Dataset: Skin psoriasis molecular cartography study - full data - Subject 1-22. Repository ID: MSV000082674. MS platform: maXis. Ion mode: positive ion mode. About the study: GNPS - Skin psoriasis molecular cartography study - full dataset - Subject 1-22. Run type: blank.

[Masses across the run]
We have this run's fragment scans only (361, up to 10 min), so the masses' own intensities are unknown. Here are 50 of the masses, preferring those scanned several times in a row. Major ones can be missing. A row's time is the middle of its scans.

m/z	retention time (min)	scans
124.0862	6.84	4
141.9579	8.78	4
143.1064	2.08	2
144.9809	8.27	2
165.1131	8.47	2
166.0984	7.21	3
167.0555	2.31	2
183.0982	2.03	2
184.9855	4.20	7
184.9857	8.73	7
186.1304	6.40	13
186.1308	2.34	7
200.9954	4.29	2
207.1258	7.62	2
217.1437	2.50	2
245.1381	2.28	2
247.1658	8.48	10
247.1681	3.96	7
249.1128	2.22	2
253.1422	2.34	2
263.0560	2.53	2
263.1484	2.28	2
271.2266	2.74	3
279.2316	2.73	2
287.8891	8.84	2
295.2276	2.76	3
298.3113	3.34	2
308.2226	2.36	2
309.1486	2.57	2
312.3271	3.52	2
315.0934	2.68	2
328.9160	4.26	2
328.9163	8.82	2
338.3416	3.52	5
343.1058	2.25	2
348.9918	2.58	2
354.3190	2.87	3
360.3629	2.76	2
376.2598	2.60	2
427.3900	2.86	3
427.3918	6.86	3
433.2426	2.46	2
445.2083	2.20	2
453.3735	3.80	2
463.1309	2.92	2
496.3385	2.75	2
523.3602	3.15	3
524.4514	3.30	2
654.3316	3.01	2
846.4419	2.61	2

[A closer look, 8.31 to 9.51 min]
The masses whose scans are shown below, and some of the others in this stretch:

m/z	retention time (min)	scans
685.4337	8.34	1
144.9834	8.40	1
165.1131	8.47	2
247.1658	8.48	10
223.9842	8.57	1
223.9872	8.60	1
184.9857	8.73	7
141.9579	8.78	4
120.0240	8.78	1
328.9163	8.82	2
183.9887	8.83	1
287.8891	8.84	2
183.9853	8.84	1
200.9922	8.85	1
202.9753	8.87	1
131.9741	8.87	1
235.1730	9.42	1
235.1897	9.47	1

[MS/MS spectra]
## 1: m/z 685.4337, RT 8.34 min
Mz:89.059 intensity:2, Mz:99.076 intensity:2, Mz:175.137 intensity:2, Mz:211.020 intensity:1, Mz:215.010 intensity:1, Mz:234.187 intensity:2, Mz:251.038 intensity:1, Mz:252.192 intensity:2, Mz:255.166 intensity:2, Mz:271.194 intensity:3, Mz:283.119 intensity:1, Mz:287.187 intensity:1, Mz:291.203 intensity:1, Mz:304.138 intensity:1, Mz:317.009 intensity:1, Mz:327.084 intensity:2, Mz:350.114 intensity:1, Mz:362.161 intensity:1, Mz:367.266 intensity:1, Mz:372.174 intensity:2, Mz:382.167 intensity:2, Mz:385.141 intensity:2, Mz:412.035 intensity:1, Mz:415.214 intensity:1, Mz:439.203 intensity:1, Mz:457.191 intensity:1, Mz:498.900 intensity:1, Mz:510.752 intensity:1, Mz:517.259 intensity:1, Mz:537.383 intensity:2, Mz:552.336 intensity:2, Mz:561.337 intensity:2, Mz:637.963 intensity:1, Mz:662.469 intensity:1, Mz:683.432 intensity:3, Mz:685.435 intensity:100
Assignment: Best ion formula, uncertain: C42H63NaO4P+. Another ion of the same compound would help confirm this.

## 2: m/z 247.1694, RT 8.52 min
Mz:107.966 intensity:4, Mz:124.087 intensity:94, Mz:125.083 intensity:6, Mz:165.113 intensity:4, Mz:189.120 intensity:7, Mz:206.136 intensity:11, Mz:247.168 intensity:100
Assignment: Best ion formula, uncertain: C16H23O2+. This scan alone may not settle the call. Much of the strong signal is not assigned to this ion.

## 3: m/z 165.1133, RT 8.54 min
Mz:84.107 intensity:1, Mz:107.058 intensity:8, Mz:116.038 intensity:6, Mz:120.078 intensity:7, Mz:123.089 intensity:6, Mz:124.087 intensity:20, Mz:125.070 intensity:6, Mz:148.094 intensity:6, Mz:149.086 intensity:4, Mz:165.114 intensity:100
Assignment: Best ion formula, uncertain: C8H13N4+.

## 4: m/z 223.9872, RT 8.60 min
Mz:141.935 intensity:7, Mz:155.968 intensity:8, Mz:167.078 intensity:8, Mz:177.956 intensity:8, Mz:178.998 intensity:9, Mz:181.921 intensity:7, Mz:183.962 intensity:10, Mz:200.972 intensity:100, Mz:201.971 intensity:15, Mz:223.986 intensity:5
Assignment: Likely inorganic or metal-containing ion. Confidence 0.80.

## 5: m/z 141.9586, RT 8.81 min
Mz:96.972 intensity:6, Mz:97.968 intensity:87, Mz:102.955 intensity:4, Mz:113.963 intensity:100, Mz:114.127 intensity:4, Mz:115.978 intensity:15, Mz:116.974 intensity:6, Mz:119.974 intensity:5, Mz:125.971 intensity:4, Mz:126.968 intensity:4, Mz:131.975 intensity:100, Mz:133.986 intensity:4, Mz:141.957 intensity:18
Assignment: Likely inorganic or metal-containing ion. Confidence 0.80.

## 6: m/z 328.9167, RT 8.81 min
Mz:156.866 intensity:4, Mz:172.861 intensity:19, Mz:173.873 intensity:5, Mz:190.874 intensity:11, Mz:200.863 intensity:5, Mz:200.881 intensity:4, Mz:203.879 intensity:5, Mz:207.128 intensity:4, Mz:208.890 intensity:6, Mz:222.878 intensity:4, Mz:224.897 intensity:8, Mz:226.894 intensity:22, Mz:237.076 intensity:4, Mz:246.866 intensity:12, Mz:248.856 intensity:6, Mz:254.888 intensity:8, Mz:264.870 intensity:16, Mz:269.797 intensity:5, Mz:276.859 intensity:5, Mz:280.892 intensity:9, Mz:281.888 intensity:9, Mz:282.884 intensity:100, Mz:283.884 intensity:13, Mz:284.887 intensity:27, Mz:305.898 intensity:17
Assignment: Likely inorganic or metal-containing ion. Confidence 0.80.

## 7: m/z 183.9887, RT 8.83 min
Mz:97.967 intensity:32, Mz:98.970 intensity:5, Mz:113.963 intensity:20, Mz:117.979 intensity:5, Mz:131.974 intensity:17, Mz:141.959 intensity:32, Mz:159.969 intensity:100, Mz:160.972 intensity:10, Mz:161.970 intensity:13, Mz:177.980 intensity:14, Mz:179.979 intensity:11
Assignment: Likely inorganic or metal-containing ion. Confidence 0.80.

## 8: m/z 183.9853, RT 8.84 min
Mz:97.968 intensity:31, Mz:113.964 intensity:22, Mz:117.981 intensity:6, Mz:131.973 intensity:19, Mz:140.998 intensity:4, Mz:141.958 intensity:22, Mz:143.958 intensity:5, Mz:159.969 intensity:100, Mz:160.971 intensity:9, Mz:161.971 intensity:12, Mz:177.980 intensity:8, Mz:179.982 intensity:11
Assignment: Likely inorganic or metal-containing ion. Confidence 0.80.

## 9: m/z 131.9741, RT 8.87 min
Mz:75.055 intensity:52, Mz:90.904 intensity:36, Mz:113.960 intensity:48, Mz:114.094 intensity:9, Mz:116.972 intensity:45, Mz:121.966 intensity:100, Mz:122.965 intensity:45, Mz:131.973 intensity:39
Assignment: Likely inorganic or metal-containing ion. This scan alone may not settle the call. Confidence 0.60.

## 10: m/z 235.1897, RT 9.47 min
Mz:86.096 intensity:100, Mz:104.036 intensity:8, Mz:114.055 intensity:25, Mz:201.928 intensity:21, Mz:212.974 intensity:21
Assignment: By mass alone: 86.096 C5H12N+. Commonly read as 86.096 (leucine or isoleucine immonium), though other structures fit.

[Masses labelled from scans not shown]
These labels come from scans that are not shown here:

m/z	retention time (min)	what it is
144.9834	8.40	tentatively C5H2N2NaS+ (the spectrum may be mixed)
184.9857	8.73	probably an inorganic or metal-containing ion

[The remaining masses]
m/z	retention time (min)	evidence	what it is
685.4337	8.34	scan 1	tentatively C42H63NaO4P+
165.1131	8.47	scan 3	tentatively C8H13N4+
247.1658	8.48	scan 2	tentatively C16H23O2+ (the spectrum may be mixed)
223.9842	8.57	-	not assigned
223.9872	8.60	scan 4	probably an inorganic or metal-containing ion
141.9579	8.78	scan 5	probably an inorganic or metal-containing ion
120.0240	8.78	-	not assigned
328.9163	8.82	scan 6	probably an inorganic or metal-containing ion
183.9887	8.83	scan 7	probably an inorganic or metal-containing ion
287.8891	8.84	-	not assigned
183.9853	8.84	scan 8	probably an inorganic or metal-containing ion
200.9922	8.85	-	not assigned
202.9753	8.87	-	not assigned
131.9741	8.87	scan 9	probably an inorganic or metal-containing ion
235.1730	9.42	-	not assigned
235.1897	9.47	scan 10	not assigned